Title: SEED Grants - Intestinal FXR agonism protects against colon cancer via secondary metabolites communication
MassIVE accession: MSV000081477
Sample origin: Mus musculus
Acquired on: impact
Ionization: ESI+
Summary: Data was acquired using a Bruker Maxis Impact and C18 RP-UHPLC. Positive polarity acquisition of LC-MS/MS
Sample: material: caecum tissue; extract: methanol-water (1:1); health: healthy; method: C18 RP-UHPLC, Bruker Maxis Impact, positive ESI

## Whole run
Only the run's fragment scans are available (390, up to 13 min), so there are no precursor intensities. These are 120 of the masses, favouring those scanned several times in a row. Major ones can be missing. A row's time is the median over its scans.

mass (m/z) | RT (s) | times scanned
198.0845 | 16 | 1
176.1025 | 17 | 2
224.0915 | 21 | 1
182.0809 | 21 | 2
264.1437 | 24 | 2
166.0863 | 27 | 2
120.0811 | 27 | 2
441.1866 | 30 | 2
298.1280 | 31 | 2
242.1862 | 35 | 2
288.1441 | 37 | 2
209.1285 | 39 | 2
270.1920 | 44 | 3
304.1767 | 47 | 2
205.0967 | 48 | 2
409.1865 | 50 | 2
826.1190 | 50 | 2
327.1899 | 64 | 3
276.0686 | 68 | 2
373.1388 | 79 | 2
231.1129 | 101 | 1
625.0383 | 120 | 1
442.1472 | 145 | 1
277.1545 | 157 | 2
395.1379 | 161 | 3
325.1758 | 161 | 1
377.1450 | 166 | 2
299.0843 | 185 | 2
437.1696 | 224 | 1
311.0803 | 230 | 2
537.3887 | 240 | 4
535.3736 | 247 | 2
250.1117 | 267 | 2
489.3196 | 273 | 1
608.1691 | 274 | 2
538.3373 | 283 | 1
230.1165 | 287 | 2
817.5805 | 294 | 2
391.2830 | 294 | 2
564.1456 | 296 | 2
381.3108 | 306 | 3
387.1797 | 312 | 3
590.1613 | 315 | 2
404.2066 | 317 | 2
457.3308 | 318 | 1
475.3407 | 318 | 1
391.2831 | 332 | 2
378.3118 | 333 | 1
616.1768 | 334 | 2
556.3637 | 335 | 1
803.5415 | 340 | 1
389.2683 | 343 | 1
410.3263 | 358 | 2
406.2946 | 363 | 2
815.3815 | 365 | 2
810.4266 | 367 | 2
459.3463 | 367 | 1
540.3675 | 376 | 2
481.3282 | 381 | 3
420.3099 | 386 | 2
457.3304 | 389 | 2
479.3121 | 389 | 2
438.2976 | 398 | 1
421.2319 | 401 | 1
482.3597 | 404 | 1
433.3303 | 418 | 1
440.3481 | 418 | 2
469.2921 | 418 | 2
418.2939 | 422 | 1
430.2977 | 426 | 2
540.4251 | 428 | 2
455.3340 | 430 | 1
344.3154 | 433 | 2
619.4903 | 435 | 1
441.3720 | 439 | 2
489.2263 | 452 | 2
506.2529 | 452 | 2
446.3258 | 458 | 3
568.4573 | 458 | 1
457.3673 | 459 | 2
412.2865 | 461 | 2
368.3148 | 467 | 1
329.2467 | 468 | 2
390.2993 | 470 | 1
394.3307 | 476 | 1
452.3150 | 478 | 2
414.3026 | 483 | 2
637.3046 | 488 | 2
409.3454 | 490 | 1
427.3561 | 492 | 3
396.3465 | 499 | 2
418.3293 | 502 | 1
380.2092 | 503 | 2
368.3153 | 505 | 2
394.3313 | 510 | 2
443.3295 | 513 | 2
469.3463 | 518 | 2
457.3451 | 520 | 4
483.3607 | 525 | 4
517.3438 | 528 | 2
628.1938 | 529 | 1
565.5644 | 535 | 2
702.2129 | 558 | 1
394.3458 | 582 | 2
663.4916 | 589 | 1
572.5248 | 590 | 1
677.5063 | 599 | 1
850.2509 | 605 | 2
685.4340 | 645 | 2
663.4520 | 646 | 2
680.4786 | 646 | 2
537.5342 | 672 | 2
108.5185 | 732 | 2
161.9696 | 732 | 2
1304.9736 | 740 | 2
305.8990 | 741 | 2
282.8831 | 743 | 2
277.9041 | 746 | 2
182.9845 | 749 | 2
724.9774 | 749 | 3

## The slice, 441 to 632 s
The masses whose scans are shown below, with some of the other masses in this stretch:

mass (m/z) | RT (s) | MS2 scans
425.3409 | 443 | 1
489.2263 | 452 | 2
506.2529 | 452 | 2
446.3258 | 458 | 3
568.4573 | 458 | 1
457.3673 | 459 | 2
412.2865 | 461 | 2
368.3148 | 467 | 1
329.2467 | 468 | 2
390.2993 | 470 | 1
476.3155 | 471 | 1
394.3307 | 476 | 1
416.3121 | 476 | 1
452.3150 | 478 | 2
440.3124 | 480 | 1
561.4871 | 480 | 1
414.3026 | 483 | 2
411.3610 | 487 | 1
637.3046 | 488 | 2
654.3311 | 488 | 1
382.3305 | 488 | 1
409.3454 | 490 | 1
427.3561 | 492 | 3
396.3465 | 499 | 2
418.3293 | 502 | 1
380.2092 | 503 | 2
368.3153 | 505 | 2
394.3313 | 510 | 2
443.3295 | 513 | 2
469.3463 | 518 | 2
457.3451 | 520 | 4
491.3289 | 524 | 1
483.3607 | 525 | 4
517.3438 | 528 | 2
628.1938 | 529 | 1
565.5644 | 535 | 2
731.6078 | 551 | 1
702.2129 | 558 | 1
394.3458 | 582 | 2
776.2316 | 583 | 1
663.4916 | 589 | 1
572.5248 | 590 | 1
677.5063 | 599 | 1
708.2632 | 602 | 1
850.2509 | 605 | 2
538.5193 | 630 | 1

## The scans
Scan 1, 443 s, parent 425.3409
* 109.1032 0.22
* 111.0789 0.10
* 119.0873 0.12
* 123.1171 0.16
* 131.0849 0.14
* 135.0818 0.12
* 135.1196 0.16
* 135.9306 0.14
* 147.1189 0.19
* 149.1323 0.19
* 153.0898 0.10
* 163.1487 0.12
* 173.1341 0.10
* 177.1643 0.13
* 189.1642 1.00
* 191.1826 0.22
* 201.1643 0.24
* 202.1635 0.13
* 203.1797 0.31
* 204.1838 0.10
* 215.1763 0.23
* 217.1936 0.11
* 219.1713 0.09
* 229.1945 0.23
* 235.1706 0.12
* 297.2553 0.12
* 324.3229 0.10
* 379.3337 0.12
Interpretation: Peaks explained: 203.1797 C15H23+, 201.1643 C15H21+, 189.1642 C14H21+. The ion is C29H45O2+. (p = 0.98)

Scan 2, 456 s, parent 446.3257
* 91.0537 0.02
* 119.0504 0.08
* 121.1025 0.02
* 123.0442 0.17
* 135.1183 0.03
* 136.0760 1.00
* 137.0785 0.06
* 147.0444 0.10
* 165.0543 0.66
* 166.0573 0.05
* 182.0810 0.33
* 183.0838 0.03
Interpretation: Assigned ions: 182.0810 C9H12NO3+, 165.0543 C9H9O3+, 136.0760 C8H10NO+. The ion is C27H44NO4+. (p = 1.00) Likely class: Carboxylic acids and derivatives.

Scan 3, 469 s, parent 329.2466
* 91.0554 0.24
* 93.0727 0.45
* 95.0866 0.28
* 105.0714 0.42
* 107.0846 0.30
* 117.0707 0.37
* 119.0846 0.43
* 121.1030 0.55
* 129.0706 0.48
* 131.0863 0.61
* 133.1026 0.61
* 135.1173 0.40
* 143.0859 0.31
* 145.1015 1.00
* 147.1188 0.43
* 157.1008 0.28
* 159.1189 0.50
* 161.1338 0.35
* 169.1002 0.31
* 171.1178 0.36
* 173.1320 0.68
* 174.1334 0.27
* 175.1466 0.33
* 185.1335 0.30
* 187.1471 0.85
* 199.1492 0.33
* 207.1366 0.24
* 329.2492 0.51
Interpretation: Assigned ions: 187.1471 C14H19+, 173.1320 C13H17+, 145.1015 C11H13+, 131.0863 C10H11+, 129.0706 C10H9+, 119.0846 C9H11+. The ion is C22H33O2+. (p = 1.00)

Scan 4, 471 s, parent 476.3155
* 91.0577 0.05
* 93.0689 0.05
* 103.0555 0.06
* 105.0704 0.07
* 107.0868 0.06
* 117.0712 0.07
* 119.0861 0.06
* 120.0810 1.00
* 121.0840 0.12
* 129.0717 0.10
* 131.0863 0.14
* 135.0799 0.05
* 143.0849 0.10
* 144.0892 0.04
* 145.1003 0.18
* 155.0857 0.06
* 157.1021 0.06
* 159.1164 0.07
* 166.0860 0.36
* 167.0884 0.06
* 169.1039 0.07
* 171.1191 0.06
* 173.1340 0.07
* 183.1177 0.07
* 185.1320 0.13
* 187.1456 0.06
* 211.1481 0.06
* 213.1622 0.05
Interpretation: Diagnostic: 120.0810 phenylalanine immonium. C31H41NO3, seen as [M+H]+: FA 22:6 amide of phenylalanine. The chain is known only by its carbons and double bonds. Compound class: N-acyl amide.

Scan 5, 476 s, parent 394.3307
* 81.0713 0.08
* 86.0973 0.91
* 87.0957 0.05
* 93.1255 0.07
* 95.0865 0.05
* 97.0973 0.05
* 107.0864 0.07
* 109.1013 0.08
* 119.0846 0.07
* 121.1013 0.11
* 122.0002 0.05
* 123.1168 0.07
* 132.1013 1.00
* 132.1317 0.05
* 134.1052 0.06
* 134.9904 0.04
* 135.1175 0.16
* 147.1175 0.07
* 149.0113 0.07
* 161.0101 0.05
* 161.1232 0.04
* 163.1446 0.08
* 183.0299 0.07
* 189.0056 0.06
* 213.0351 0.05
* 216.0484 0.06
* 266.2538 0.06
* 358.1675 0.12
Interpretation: Fragments: 135.1175 C10H15+, 132.1013 C6H14NO2+, 86.0973 C5H12N+. Level 3: C24H43NO3 | [M+H]+ | FA 18:2 amide of leucine or isomer. Compound class: N-acyl amide.

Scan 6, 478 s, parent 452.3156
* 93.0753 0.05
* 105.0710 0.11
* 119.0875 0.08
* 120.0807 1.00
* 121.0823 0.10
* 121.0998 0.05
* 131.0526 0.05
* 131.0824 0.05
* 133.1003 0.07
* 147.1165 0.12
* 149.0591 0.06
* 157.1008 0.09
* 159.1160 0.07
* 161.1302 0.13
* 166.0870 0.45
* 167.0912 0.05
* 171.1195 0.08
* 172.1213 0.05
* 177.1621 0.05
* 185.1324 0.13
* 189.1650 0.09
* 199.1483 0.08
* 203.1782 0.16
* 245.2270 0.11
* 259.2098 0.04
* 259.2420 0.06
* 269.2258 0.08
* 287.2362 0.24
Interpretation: Peaks explained: 287.2362 C20H31O+, 166.0870 C9H12NO2+, 120.0807 C8H10N+. Level 3: C29H41NO3 | [M+H]+ | FA 20:4 amide of phenylalanine or isomer.

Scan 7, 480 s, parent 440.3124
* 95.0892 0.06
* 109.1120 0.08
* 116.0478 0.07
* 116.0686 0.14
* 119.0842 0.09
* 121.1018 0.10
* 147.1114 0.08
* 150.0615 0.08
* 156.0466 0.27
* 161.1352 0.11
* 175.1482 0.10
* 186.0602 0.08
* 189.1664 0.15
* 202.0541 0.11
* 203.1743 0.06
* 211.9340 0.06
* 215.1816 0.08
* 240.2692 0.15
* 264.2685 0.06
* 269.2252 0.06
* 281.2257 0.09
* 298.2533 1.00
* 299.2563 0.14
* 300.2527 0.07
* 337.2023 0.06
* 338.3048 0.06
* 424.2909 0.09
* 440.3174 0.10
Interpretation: The ion is C26H43NNaO3+. Another ion of the same compound would help confirm this. (p = 0.92)

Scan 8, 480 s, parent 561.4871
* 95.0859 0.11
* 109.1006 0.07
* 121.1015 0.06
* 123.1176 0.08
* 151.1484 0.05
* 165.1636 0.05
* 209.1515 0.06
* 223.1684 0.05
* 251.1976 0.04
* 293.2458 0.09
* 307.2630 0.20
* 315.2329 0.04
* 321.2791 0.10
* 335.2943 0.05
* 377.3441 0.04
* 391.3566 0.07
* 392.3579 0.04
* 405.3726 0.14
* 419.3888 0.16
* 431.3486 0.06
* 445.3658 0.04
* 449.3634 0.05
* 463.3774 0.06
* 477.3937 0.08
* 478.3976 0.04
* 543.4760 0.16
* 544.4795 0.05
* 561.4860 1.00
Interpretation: Assigned ions: 543.4760 C36H63O3+, 419.3888 C28H51O2+, 405.3726 C27H49O2+, 321.2791 C21H37O2+, 307.2630 C20H35O2+, 95.0859 C7H11+. The ion is C36H65O4+. (p = 1.00) Likely class: Fatty Acyls.

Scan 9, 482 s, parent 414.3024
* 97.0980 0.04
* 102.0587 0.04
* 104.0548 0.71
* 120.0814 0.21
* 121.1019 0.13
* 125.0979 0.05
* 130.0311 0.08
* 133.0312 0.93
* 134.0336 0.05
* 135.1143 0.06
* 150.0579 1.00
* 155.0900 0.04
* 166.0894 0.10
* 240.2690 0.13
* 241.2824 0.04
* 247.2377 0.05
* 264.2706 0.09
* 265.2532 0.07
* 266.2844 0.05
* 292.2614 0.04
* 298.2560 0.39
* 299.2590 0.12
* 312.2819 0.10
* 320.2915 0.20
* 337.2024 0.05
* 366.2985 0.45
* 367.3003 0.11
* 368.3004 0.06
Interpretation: Peaks explained: 366.2985 C22H40NO3+, 298.2560 C18H36NS+, 150.0579 C5H12NO2S+, 133.0312 C5H9O2S+, 121.1019 C9H13+, 120.0814 C8H10N+. Likely formula C23H43NO3S ([M+H]+, ion C23H44NO3S+). (p = 0.95) Likely class: Carboxylic acids and derivatives.

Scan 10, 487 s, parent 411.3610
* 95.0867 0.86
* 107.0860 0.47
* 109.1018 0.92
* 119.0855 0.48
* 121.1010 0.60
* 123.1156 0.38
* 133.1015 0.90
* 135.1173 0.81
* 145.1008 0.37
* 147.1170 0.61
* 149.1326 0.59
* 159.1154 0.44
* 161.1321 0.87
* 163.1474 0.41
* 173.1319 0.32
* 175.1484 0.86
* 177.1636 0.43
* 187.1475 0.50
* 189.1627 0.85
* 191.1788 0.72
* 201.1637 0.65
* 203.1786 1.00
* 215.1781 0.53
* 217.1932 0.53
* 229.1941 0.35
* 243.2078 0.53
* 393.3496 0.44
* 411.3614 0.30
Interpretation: Fragments: 203.1786 C15H23+, 189.1627 C14H21+, 175.1484 C13H19+, 161.1321 C12H17+, 133.1015 C10H13+, 109.1018 C8H13+. Likely formula C29H46O ([M+H]+, ion C29H47O+). (p = 0.83). Likely class: Prenol lipids.
Structure candidates for C29H46O [M+H]+, most likely first: CC1(C)CCC2CCC3(C)C(=CCC4C5(C)CCC(=O)C(C)(C)C5CCC43C)C2C1, p=0.29; CC1CCC2(C)CCC3(C)C(=CCC4C5(C)CCC(=O)C(C)C5CCC43C)C2C1C, p=0.03; something else, p=0.68

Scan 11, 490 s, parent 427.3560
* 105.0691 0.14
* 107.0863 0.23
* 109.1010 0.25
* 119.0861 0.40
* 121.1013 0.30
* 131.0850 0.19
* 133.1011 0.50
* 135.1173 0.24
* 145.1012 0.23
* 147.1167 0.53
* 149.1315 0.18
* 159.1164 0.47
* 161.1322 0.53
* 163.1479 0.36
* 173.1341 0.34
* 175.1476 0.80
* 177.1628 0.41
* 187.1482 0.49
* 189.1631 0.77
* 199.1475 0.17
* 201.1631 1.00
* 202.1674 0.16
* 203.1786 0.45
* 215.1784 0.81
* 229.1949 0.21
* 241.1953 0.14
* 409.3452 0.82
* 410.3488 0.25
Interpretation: Assigned product ions: 409.3452 C29H45O+, 215.1784 C16H23+, 201.1631 C15H21+, 175.1476 C13H19+. The ion is C29H47O2+. (p = 1.00)

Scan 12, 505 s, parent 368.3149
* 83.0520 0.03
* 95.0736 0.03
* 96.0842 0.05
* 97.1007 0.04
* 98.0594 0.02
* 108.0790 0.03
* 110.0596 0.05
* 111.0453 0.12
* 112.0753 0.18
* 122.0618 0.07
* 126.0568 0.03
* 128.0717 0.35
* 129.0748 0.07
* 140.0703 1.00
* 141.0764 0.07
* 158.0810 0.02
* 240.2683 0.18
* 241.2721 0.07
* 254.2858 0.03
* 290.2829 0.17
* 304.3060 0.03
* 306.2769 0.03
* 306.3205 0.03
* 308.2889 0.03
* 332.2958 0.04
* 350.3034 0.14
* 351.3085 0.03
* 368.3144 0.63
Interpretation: Assigned product ions: 240.2683 C16H34N+, 140.0703 C7H10NO2+, 112.0753 C6H10NO+. The ion is C22H42NO3+. (p = 0.94)

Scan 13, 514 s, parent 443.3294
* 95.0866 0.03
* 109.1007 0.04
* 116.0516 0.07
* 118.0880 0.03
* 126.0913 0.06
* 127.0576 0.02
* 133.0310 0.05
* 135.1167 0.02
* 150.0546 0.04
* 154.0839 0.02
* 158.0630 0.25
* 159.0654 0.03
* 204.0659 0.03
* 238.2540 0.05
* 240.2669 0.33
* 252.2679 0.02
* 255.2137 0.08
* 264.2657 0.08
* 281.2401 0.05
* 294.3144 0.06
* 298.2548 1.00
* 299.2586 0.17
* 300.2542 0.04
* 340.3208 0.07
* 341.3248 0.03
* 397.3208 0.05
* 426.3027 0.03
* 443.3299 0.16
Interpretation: Peaks explained: 298.2548 C18H36NS+, 158.0630 C7H12NOS+. Likely formula C24H46N2O3S ([M+H]+, ion C24H47N2O3S+). (p = 0.96). Likely class: Carboxylic acids and derivatives.
Structure candidates for C24H46N2O3S [M+H]+, most likely first: CCCCCCCCCCCCCCCC1NC(C(=O)NC(C(=O)O)C(C)C)CS1 (in silico), p=0.17; CCCCCCCCC=CCCCCCCNC(CS)C(=O)NC(C(=O)O)C(C)C (in silico), p=0.06; something else, p=0.77

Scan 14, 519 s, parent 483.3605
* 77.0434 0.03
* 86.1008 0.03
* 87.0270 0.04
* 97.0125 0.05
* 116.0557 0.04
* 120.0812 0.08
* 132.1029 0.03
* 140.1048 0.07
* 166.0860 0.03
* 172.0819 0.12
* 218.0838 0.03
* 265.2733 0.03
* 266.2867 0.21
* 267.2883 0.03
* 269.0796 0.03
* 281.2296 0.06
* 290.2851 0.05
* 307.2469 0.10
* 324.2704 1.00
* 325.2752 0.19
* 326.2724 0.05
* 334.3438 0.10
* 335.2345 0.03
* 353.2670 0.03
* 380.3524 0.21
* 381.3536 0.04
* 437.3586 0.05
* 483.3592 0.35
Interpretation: Peaks explained: 380.3524 C24H46NO2+, 324.2704 C20H38NS+, 307.2469 C20H35S+, 290.2851 C20H36N+, 281.2296 C18H33S+, 120.0812 C8H10N+. Likely formula C27H50N2O3S ([M+H]+, ion C27H51N2O3S+). (p = 0.91) Likely class: Carboxylic acids and derivatives.

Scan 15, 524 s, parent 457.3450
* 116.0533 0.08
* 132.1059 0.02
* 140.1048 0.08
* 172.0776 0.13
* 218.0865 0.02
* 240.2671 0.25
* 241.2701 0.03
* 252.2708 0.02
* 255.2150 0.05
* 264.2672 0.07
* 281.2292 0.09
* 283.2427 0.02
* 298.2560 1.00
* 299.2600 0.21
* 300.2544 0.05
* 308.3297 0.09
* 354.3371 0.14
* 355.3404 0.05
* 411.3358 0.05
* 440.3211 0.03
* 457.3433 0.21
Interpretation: Assigned ions: 354.3371 C22H44NO2+, 308.3297 C21H42N+, 298.2560 C18H36NS+, 281.2292 C18H33S+, 240.2671 C16H34N+, 116.0533 C5H10NS+. Likely formula C25H48N2O3S ([M+H]+, ion C25H49N2O3S+). (p = 0.97) Likely class: Carboxylic acids and derivatives.

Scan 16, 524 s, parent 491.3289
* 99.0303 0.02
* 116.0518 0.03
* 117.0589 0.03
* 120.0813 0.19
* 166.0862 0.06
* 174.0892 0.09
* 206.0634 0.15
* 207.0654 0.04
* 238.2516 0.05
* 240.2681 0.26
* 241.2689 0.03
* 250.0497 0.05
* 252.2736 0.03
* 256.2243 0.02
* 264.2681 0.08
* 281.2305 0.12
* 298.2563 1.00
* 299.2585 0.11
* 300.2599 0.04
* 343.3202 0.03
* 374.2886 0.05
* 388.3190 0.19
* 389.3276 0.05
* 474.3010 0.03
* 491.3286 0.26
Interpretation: Assigned product ions: 388.3190 C25H42NO2+, 298.2563 C18H36NS+, 281.2305 C18H33S+, 240.2681 C16H34N+, 206.0634 C11H12NOS+, 120.0813 C8H10N+. Likely formula C28H46N2O3S ([M+H]+, ion C28H47N2O3S+). (p = 0.97).
Structure candidates for C28H46N2O3S [M+H]+, most likely first: CCCCCCCCCCCCCCCC1NC(C(=O)NC(Cc2ccccc2)C(=O)O)CS1 (in silico), p=0.19; something else, p=0.81

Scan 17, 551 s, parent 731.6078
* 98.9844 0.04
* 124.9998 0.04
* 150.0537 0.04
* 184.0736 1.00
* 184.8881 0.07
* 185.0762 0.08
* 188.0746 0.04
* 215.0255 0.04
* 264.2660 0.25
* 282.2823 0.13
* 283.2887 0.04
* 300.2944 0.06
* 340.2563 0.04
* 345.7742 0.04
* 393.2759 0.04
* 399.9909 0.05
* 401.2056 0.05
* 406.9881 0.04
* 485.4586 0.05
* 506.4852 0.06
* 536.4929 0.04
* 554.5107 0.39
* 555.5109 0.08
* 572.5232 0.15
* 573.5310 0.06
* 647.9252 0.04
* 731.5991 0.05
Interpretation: Peaks explained: 184.0736 C5H15NO4P+, 98.9844 H4O4P+. SM 36:1;O2, C41H83N2O6P, [M+H]+; sphingomyelin by its class-specific fragments.

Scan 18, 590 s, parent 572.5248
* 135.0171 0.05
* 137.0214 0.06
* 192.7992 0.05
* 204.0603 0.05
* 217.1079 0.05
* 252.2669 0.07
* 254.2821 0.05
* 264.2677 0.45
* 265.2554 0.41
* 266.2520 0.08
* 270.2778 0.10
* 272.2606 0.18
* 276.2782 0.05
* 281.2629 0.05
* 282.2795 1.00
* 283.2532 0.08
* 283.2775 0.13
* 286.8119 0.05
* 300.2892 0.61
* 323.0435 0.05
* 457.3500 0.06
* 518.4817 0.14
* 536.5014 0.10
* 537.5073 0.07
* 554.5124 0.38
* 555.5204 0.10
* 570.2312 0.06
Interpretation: Likely formula C34H69NO5 ([M+H]+, ion C34H70NO5+). (p = 0.94) Likely class: Sphingolipids.

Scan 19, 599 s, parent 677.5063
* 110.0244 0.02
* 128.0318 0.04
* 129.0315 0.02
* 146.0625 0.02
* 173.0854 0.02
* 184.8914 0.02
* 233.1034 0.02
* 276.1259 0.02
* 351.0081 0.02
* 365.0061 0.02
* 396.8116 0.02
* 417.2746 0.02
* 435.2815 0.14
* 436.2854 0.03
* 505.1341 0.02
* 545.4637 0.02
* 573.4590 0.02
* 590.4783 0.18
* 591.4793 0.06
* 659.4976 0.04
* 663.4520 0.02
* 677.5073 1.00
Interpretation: Fragments: 659.4976 C37H68N2NaO6+, 545.4637 C32H62N2NaO3+, 435.2815 C22H40N2NaO5+, 129.0315 C7H6NaO+, 128.0318 C3H7NNaO3+, 110.0244 C5H4NO2+. Likely formula C37H70N2O7 ([M+Na]+, ion C37H70N2NaO7+). (p = 0.94). Likely class: Carboxylic acids and derivatives.
Structure candidates for C37H70N2O7 [M+Na]+, most likely first: CC(C)CCCCCCCCCCCC(=O)OC(CCCCCCCCCCCC(C)C)CC(=O)NCC(=O)NC(CO)C(=O)O, p=0.48; NAGlySer 15:0/17:0, CCCCCCCCCCCCCCC(=O)OC(CCCCCCCC)CCCCCCCC(=O)NCC(=O)NC(CO)C(=O)O, p=0.07; CCCC(C)CCCCCCCCCC(CC(=O)NCC(=O)NC(CO)C(=O)O)OC(=O)CCCCCCCCCCCC(C)C, p=0.05; something else, p=0.40

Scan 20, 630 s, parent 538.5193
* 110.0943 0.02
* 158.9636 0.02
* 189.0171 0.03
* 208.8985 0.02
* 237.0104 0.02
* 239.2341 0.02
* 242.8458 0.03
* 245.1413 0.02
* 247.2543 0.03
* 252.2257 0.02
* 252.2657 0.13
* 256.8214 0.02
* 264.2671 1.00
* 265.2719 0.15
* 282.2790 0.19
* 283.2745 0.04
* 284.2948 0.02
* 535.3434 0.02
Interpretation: Assigned ions: 282.2790 C18H36NO+, 264.2671 C18H34N+. [M+H]+ of Cer 18:1;O2/16:0, C34H67NO3 (rule-based lipid annotation).

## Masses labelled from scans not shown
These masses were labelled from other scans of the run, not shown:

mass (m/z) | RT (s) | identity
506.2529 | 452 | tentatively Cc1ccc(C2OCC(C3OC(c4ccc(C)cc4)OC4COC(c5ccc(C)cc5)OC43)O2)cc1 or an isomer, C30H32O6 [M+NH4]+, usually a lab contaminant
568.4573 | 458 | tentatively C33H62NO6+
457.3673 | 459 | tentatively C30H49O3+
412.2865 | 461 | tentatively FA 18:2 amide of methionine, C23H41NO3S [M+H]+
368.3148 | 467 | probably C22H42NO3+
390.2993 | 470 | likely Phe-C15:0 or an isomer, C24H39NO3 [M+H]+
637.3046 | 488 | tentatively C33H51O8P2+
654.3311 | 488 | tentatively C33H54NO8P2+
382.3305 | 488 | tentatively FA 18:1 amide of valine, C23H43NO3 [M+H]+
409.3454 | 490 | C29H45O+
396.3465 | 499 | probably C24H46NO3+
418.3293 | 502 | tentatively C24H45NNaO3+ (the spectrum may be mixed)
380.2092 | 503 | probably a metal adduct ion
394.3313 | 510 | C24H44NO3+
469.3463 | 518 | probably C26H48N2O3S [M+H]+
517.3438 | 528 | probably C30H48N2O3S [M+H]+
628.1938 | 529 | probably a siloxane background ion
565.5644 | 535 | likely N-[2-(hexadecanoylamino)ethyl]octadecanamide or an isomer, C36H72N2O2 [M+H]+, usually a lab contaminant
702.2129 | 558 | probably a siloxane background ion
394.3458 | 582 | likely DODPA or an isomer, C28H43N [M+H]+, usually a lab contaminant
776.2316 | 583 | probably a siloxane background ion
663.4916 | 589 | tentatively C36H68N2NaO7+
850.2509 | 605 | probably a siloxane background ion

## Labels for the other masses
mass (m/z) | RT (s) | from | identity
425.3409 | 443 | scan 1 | C29H45O2+
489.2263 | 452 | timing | probably [M+H]+ of the molecule that gives 506.2529 (C30H32O6), usually a lab contaminant
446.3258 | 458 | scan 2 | C27H44NO4+
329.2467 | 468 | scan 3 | C22H33O2+
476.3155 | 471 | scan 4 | putatively FA 22:6 amide of phenylalanine, C31H41NO3 [M+H]+
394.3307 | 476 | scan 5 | tentatively FA 18:2 amide of leucine or an isomer, C24H43NO3 [M+H]+
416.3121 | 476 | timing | probably [M+Na]+ of the molecule that gives 394.3307 (tentatively FA 18:2 amide of leucine or an isomer)
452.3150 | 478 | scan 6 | tentatively FA 20:4 amide of phenylalanine or an isomer, C29H41NO3 [M+H]+
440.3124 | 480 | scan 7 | probably C26H43NNaO3+
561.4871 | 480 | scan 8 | C36H65O4+
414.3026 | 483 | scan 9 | probably C23H43NO3S [M+H]+
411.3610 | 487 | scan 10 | probably C29H46O [M+H]+
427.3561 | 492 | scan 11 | C29H47O2+
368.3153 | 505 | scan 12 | C22H42NO3+
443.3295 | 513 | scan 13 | probably C24H46N2O3S [M+H]+
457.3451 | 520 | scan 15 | probably C25H48N2O3S [M+H]+
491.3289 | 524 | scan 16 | probably C28H46N2O3S [M+H]+
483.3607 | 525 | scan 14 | probably C27H50N2O3S [M+H]+
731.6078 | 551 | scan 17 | SM 36:1;O2, C41H83N2O6P [M+H]+
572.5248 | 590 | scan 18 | probably C34H69NO5 [M+H]+
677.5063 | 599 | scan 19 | probably C37H70N2O7 [M+Na]+
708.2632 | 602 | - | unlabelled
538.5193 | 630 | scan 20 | Cer 18:1;O2/16:0, C34H67NO3 [M+H]+

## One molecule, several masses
- At 452 s, 2 masses probably come from one molecule, tentatively Cc1ccc(C2OCC(C3OC(c4ccc(C)cc4)OC4COC(c5ccc(C)cc5)OC43)O2)cc1 or an isomer (C30H32O6), usually a lab contaminant: 506.2529 [M+NH4]+ and 489.2263 [M+H]+.
- At 476 s, 2 masses probably come from one molecule, tentatively FA 18:2 amide of leucine or an isomer (C24H43NO3): 394.3307 [M+H]+ and 416.3121 [M+Na]+.